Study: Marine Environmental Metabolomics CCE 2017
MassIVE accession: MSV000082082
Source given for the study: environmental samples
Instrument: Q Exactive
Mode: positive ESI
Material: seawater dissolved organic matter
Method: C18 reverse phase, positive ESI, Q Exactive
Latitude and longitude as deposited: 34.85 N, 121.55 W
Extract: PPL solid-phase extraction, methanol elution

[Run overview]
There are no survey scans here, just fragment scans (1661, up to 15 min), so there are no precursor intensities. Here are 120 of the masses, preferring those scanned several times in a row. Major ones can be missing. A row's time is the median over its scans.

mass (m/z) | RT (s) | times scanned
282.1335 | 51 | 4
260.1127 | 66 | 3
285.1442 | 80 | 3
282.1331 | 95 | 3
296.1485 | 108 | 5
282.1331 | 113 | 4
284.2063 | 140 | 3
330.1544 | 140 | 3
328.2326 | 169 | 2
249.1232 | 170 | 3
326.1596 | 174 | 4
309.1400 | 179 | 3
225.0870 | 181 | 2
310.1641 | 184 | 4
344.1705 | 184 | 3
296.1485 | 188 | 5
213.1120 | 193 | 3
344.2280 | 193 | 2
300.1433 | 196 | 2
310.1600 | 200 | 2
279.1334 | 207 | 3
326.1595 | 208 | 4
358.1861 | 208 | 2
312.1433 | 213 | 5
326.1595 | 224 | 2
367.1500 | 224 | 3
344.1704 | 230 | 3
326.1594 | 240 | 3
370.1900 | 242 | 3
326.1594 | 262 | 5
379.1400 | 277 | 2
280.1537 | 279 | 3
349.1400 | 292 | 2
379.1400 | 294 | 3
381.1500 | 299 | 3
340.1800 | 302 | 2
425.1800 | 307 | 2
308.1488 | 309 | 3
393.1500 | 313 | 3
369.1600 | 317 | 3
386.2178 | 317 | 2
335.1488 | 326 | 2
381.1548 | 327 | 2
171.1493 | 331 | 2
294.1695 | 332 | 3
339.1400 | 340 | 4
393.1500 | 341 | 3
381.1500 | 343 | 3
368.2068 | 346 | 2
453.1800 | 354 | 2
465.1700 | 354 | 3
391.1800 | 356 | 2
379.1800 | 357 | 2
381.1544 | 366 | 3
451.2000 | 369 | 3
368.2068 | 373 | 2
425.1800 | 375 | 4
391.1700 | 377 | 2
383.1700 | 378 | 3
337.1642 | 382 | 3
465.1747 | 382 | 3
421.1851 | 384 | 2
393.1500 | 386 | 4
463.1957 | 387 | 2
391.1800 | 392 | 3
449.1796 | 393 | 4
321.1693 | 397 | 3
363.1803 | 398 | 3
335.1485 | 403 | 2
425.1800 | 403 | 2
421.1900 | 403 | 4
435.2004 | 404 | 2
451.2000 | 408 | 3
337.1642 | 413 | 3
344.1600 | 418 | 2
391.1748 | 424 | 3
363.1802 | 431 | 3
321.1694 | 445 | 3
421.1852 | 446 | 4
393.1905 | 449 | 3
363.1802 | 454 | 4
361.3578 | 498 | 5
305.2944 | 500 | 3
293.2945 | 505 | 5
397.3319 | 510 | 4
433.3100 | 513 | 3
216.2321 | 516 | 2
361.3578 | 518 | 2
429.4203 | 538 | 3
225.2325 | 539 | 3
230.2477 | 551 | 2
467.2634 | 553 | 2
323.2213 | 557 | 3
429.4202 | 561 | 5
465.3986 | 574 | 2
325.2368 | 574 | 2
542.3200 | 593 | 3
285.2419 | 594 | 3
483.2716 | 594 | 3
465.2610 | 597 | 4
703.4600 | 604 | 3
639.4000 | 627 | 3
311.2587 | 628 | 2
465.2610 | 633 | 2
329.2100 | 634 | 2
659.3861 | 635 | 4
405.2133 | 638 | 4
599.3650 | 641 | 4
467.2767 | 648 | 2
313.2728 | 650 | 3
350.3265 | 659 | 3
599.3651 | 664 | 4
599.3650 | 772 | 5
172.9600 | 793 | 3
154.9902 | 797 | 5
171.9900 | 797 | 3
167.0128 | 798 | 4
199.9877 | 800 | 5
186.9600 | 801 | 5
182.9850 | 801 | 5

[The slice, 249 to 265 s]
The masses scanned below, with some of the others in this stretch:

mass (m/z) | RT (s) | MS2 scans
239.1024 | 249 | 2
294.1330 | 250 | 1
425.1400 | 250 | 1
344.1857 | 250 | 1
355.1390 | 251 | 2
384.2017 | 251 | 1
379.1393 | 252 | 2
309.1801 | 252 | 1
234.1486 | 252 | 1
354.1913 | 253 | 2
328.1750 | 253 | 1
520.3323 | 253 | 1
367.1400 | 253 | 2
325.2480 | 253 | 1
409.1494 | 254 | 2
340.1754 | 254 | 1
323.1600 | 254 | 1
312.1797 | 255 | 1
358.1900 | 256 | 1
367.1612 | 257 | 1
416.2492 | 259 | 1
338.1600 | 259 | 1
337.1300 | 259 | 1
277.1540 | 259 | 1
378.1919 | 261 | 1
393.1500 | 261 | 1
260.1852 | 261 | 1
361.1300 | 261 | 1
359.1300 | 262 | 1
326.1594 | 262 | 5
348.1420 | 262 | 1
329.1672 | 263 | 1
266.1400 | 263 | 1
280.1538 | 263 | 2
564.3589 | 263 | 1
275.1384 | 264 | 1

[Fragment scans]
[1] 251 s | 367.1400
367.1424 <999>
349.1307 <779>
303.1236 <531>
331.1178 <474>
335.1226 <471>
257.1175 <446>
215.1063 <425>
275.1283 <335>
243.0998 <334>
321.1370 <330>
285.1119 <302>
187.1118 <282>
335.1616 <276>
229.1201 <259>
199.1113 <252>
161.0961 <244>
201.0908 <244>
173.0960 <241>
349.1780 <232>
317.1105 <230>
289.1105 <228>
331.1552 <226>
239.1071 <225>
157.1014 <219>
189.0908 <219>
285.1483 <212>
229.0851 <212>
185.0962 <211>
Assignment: Mass differences fit H2O to 349.1307, CH2O2 + H2O to 303.1236. Ranked ion formulas (unconfirmed): C19H19N4O4+, score 0.78. The first would be C19H18N4O4 as [M+H]+. Under C19H19N4O4+: assigned ions: 349.1307 C19H17N4O3+, 331.1178 C19H15N4O2+, 303.1236 C18H15N4O+, 285.1119 C17H17O4+, 257.1175 C16H17O3+, 239.1071 C16H15O2+, 229.0851 C14H13O3+, 215.1063 C14H15O2+, 201.0908 C13H13O2+, 199.1113 C14H15O+, 189.0908 C12H13O2+, 187.1118 C13H15O+, 185.0962 C13H13O+, 173.0960 C12H13O+, 161.0961 C11H13O+. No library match.

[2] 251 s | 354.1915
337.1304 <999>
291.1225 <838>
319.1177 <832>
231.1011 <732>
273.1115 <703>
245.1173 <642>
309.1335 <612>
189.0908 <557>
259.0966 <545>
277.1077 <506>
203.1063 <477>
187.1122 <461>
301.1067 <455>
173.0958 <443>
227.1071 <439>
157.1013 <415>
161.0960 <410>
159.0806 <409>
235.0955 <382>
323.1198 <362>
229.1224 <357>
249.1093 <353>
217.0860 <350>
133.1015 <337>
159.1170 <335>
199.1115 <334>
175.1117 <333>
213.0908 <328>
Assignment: Best ion formula, uncertain: C18H28NO6+. This scan alone may not settle the call. Confidence 0.72.
Peak assignments: m/z 133.1015 C10H13+; m/z 159.0806 C11H11O+; m/z 159.1170 C12H15+; m/z 161.0960 C11H13O+; m/z 173.0958 C12H13O+; m/z 175.1117 C12H15O+; m/z 187.1122 C13H15O+; m/z 189.0908 C12H13O2+; m/z 203.1063 C13H15O2+; m/z 227.1071 C15H15O2+; m/z 229.1224 C15H17O2+; m/z 245.1173 C15H17O3+; m/z 259.0966 C15H15O4+; m/z 273.1115 C16H17O4+; m/z 277.1077 C15H17O5+; m/z 291.1225 C16H19O5+; m/z 309.1335 C16H21O6+ (C2H7N lost)

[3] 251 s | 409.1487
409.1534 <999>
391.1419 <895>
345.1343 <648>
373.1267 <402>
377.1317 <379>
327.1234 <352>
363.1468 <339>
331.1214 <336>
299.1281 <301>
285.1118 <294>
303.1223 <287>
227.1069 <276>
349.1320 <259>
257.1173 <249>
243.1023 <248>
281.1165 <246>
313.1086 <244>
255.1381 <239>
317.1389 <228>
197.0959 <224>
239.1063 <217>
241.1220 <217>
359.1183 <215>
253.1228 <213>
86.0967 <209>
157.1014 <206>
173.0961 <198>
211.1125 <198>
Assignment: Mass differences fit 2 H2O to 373.1267. Fragments with one fitting formula: 86.0967 C5H12N+. Often a marker: 86.0967 (leucine or isoleucine immonium); isomers are possible. Formula: undetermined. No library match.

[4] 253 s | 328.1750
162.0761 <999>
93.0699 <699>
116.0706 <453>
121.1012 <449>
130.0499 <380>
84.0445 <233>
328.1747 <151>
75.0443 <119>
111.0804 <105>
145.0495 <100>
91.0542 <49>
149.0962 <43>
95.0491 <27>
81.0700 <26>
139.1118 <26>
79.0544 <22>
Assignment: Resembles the [M+H]+ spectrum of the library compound (CC(=CCNC(CCC(=O)O)C(=O)O)CCC=C(C)C(=O)O, m/z 314.1598); the precursor differs by +CH2. Formula C16H25NO6, [M+H]+. Probably one more CH2 (methylated form or homolog); the site is not known.
Peak assignments: m/z 75.0443 C3H7O2+; m/z 79.0544 C6H7+; m/z 81.0700 C6H9+; m/z 84.0445 C4H6NO+; m/z 91.0542 C7H7+; m/z 93.0699 C7H9+; m/z 95.0491 C6H7O+; m/z 111.0804 C7H11O+; m/z 116.0706 C5H10NO2+; m/z 121.1012 C9H13+; m/z 130.0499 C5H8NO3+; m/z 139.1118 C9H15O+; m/z 149.0962 C10H13O+; m/z 162.0761 C6H12NO4+; m/z 328.1747 C16H26NO6+ precursor

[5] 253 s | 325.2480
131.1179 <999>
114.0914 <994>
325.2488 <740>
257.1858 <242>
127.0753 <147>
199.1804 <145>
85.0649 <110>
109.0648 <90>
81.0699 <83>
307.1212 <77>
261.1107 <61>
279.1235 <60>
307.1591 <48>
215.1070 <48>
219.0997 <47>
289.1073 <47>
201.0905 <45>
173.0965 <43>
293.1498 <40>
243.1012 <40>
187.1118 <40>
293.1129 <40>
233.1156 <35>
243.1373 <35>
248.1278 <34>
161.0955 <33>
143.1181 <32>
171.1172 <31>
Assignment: The ion is C18H33N2O3+. Confidence 1.00.
Peak assignments: m/z 81.0699 C6H9+; m/z 85.0649 C5H9O+; m/z 109.0648 C7H9O+; m/z 114.0914 C6H12NO+; m/z 127.0753 C7H11O2+; m/z 131.1179 C6H15N2O+; m/z 173.0965 C12H13O+; m/z 199.1804 C11H23N2O+; m/z 257.1858 C13H25N2O3+ (C5H8 lost); m/z 325.2488 C18H33N2O3+ precursor

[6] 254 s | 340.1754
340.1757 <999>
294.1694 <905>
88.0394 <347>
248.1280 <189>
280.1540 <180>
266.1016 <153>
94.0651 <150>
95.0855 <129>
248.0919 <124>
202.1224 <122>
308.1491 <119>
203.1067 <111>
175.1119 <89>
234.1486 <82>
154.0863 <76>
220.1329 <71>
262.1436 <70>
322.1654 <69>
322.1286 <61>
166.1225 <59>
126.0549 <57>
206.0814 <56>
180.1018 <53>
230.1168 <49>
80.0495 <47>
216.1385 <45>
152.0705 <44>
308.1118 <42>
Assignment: The ion is C17H26NO6+. Confidence 1.00.
Peak assignments: m/z 80.0495 C5H6N+; m/z 88.0394 C3H6NO2+; m/z 94.0651 C6H8N+; m/z 95.0855 C7H11+; m/z 126.0549 C6H8NO2+; m/z 152.0705 C8H10NO2+; m/z 154.0863 C8H12NO2+; m/z 166.1225 C10H16NO+; m/z 175.1119 C12H15O+; m/z 180.1018 C10H14NO2+; m/z 202.1224 C13H16NO+; m/z 203.1067 C13H15O2+; m/z 206.0814 C11H12NO3+; m/z 216.1385 C14H18NO+; m/z 220.1329 C13H18NO2+; m/z 230.1168 C14H16NO2+; m/z 234.1486 C14H20NO2+; m/z 248.1280 C14H18NO3+ (C3H8O3 lost); m/z 262.1436 C15H20NO3+ (C2H6O3 lost); m/z 266.1016 C13H16NO5+ (C4H10O lost); m/z 280.1540 C15H22NO4+ (C2H4O2 lost); m/z 294.1694 C16H24NO4+ (CH2O2 lost); m/z 308.1491 C16H22NO5+ (CH4O lost); m/z 322.1654 C17H24NO5+ (H2O lost); m/z 340.1757 C17H26NO6+ precursor

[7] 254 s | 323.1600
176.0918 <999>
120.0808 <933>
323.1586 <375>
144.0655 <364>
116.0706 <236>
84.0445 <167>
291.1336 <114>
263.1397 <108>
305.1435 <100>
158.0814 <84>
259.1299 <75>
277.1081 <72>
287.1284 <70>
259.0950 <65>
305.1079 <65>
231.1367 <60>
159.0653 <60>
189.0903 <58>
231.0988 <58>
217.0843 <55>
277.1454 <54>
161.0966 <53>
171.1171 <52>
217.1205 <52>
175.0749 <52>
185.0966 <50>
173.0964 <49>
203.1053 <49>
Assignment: [M+H]+ of C16H22N2O5; a weak lead is COC(=O)CCC(NC(=O)C(N)Cc1ccccc1)C(=O)OC or something close to it. Confidence 0.70. Class: Carboxylic acids and derivatives.
Peak assignments: m/z 84.0445 C4H6NO+; m/z 116.0706 C5H10NO2+; m/z 120.0808 C8H10N+; m/z 144.0655 C6H10NO3+; m/z 158.0814 C7H12NO3+; m/z 159.0653 C7H11O4+; m/z 161.0966 C11H13O+; m/z 171.1171 C13H15+; m/z 173.0964 C12H13O+; m/z 175.0749 C11H11O2+; m/z 176.0918 C7H14NO4+; m/z 185.0966 C13H13O+; m/z 189.0903 C12H13O2+; m/z 259.1299 C11H19N2O5+ (C5H4 lost); m/z 263.1397 C14H19N2O3+ (C2H4O2 lost); m/z 277.1081 C15H17O5+ (CH6N2 lost); m/z 291.1336 C15H19N2O4+ (CH4O lost); m/z 323.1586 C16H23N2O5+ precursor

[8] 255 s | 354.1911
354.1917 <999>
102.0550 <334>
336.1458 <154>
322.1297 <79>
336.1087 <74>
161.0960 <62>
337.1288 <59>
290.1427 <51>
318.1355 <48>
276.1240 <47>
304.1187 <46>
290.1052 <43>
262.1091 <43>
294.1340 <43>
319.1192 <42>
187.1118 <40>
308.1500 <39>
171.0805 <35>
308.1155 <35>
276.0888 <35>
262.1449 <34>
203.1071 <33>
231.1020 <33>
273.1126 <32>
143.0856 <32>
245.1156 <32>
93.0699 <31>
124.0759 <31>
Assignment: Best ion formula, uncertain: C18H28NO6+. This scan alone may not settle the call.

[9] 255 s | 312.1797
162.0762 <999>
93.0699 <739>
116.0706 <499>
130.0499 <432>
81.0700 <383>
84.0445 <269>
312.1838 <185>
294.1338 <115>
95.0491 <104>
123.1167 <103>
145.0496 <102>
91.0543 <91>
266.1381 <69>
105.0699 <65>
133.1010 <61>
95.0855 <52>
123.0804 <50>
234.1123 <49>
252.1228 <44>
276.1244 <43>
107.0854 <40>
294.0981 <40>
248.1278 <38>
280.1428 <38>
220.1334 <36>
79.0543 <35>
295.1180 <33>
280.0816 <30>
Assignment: Fragments with one fitting formula: 162.0762 C6H12NO4+, 145.0496 C6H9O4+, 133.1010 C10H13+, 130.0499 C5H8NO3+, 123.1167 C9H15+, 123.0804 C8H11O+, 116.0706 C5H10NO2+, 105.0699 C8H9+, 95.0855 C7H11+, 95.0491 C6H7O+, 93.0699 C7H9+, 91.0543 C7H7+, 84.0445 C4H6NO+, 81.0700 C6H9+. Often a marker: 84.0445 (glutamate or glutamine fragment); isomers are possible. Ranked ion formulas (unconfirmed): C16H26NO5+, score 0.47. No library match.

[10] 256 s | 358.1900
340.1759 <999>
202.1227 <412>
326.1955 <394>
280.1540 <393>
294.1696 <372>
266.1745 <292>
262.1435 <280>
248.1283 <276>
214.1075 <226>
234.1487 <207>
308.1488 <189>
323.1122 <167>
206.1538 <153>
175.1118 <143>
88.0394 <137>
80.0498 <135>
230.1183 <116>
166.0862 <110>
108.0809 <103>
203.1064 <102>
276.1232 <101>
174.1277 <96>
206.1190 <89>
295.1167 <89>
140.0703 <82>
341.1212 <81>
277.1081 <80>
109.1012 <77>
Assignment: Probably not a sample metabolite as such: calcium adduct ion, CaC16H32NO5+. Confidence 0.53.

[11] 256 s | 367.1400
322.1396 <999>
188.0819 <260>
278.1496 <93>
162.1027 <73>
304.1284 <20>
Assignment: Best ion formula, uncertain: C18H23O8+. This scan alone may not settle the call.

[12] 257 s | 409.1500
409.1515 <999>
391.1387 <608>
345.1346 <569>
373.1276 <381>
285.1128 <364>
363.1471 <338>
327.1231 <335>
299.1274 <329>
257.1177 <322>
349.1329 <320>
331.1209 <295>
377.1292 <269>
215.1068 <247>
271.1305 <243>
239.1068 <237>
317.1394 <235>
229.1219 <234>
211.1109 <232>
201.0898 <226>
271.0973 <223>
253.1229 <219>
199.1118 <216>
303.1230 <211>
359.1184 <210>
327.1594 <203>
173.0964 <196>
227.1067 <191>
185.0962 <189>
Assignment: C20H25O9+; most likely C20H24O9 as [M+H]+. No structure assigned. Confidence 0.90.
Peak assignments: m/z 173.0964 C12H13O+; m/z 185.0962 C13H13O+; m/z 199.1118 C14H15O+; m/z 211.1109 C15H15O+; m/z 215.1068 C14H15O2+; m/z 227.1067 C15H15O2+; m/z 229.1219 C15H17O2+; m/z 239.1068 C16H15O2+; m/z 253.1229 C17H17O2+; m/z 257.1177 C16H17O3+; m/z 271.0973 C16H15O4+; m/z 285.1128 C17H17O4+; m/z 299.1274 C18H19O4+; m/z 303.1230 C17H19O5+; m/z 317.1394 C18H21O5+ (C2H4O4 lost); m/z 327.1231 C19H19O5+; m/z 345.1346 C19H21O6+ (CH2O2 + H2O lost); m/z 373.1276 C20H21O7+ (2 H2O lost); m/z 391.1387 C20H23O8+ (H2O lost); m/z 409.1515 C20H25O9+ precursor

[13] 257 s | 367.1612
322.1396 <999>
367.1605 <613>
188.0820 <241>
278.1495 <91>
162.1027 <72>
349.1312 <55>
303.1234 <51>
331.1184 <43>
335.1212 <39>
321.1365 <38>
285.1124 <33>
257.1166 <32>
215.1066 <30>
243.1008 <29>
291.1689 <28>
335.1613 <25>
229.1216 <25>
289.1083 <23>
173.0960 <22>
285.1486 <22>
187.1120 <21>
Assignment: Best ion formula, uncertain: C16H23N4O6+. This scan alone may not settle the call. Confidence 0.73.
Peak assignments: m/z 162.1027 C9H12N3+; m/z 188.0820 C10H10N3O+; m/z 278.1495 C14H20N3O3+ (C2H3NO3 lost); m/z 322.1396 C15H20N3O5+ (CH3NO lost); m/z 367.1605 C16H23N4O6+ precursor

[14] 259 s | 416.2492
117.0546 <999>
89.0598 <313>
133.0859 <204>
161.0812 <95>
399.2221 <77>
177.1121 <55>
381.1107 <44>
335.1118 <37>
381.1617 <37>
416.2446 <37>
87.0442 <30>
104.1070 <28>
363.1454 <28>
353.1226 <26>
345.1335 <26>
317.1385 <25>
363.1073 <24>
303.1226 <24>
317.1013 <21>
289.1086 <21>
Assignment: [M+NH4]+ of C17H34O10; a weak lead is COC(=O)COCCOCCOCCOCCOCCOCCOCCO or something close to it. Confidence 0.52. Class: Carboxylic acids and derivatives.
Structure candidates for C17H34O10 [M+NH4]+, most likely first: COC(=O)COCCOCCOCCOCCOCCOCCOCCO: 38%; something else: 62%
Peak assignments: m/z 89.0598 C4H9O2+; m/z 117.0546 C5H9O3+; m/z 133.0859 C6H13O3+; m/z 161.0812 C7H13O4+; m/z 177.1121 C8H17O4+; m/z 399.2221 C17H35O10+ (NH3 lost); m/z 416.2446 C17H38NO10+ precursor

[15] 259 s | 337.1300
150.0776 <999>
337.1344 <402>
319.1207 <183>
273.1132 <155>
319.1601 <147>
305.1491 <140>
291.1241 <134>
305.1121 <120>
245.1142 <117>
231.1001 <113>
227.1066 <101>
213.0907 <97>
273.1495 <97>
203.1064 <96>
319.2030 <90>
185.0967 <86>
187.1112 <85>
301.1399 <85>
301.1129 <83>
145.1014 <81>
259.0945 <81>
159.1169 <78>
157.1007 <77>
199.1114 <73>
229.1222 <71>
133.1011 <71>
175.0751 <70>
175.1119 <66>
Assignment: Probably not a sample metabolite as such: calcium adduct ion, CaC14H26O5Na+. Confidence 0.58.

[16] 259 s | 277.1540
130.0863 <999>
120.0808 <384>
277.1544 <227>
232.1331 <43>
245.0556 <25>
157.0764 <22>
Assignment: C15H21N2O3+; most likely C15H20N2O3 as [M+H]+. No structure assigned. Confidence 0.87. Class: Carboxylic acids and derivatives.
Peak assignments: m/z 120.0808 C8H10N+; m/z 130.0863 C6H12NO2+; m/z 232.1331 C14H18NO2+ (CH3NO lost); m/z 277.1544 C15H21N2O3+ precursor

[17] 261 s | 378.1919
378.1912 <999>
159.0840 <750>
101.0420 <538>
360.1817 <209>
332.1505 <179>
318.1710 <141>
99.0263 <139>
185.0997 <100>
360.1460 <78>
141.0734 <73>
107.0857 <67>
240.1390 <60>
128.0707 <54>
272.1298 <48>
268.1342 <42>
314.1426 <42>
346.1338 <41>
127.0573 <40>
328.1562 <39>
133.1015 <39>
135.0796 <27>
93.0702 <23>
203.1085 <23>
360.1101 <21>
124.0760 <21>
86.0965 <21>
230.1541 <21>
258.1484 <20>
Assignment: Mass differences fit H2O to 360.1817, C2H6O to 332.1505, C2H4O2 to 318.1710. Fragments with one fitting formula: 133.1015 C10H13+, 128.0707 C6H10NO2+, 107.0857 C8H11+. Formula: undetermined. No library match.

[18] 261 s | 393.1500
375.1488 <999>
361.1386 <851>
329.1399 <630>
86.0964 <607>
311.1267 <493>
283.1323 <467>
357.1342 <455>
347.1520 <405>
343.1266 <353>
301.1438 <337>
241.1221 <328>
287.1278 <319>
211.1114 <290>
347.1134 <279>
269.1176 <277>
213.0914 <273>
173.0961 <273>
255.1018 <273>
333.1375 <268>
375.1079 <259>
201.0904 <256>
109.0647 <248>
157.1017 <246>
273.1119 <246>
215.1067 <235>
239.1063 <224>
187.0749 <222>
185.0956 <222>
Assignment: Probably not a sample metabolite as such: calcium adduct ion, CaC15H31NO6S+. Confidence 0.68.

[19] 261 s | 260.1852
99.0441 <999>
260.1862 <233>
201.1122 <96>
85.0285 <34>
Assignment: The ion is C13H26NO4+. Confidence 1.00.
Structure candidates for C13H26NO4 [M]+, most likely first: [4-carboxy-3-(3-methylbutanoyloxy)butyl]-trimethylazanium, CC(C)CC(=O)OC(CC[N+](C)(C)C)CC(=O)O: 9%; (4-carboxy-3-pentanoyloxybutyl)-trimethylazanium, CCCCC(=O)OC(CC[N+](C)(C)C)CC(=O)O: 5%; something else: 86%
Peak assignments: m/z 99.0441 C5H7O2+; m/z 201.1122 C10H17O4+ (C3H9N lost); m/z 260.1862 C13H26NO4+ precursor

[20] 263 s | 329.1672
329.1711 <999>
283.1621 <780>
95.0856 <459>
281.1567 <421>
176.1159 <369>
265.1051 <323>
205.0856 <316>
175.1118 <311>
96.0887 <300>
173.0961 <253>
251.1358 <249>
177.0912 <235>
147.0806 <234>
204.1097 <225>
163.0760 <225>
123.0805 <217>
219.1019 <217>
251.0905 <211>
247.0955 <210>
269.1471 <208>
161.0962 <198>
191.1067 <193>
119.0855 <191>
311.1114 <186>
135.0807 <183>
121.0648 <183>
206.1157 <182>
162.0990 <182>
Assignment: Mass differences fit CH2O2 to 283.1621, C2H4O2 to 269.1471. Fragments with one fitting formula: 135.0807 C9H11O+, 123.0805 C8H11O+, 121.0648 C8H9O+, 119.0855 C9H11+, 95.0856 C7H11+. Formula: undetermined. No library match.

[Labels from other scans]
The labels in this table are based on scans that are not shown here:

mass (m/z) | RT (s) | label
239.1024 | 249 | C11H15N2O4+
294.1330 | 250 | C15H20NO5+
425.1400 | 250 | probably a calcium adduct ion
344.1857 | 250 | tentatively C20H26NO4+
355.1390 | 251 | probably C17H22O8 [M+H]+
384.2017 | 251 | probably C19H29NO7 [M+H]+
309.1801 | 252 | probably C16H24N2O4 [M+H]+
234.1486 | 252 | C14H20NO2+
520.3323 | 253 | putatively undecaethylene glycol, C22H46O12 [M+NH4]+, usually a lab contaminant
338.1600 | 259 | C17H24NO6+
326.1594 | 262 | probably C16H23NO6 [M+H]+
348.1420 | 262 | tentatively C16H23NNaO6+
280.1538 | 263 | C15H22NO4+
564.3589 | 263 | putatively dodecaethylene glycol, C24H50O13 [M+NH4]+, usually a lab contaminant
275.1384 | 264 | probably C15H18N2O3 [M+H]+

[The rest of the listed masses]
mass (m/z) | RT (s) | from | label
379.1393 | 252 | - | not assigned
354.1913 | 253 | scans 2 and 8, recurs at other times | tentatively C18H28NO6+ (perhaps background, or a peak's tail)
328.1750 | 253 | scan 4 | probably C16H25NO6 [M+H]+
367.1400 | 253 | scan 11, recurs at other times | tentatively C18H23O8+ (perhaps background, or a peak's tail)
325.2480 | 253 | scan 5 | C18H33N2O3+
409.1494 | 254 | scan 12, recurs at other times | probably C20H24O9 [M+H]+ (perhaps background, or a peak's tail)
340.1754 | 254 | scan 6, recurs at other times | C17H26NO6+ (perhaps background, or a peak's tail)
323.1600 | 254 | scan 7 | tentatively COC(=O)CCC(NC(=O)C(N)Cc1ccccc1)C(=O)OC or an isomer, C16H22N2O5 [M+H]+
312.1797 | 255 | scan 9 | not assigned
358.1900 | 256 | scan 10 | probably a calcium adduct ion
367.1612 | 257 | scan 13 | tentatively C16H23N4O6+
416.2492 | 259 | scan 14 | tentatively COC(=O)COCCOCCOCCOCCOCCOCCOCCO or an isomer, C17H34O10 [M+NH4]+, usually a lab contaminant
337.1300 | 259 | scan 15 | probably a calcium adduct ion
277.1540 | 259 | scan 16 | probably C15H20N2O3 [M+H]+
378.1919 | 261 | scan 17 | not assigned
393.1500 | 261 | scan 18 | probably a calcium adduct ion
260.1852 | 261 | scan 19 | C13H26NO4+
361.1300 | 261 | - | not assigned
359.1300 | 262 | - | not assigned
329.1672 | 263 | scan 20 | not assigned
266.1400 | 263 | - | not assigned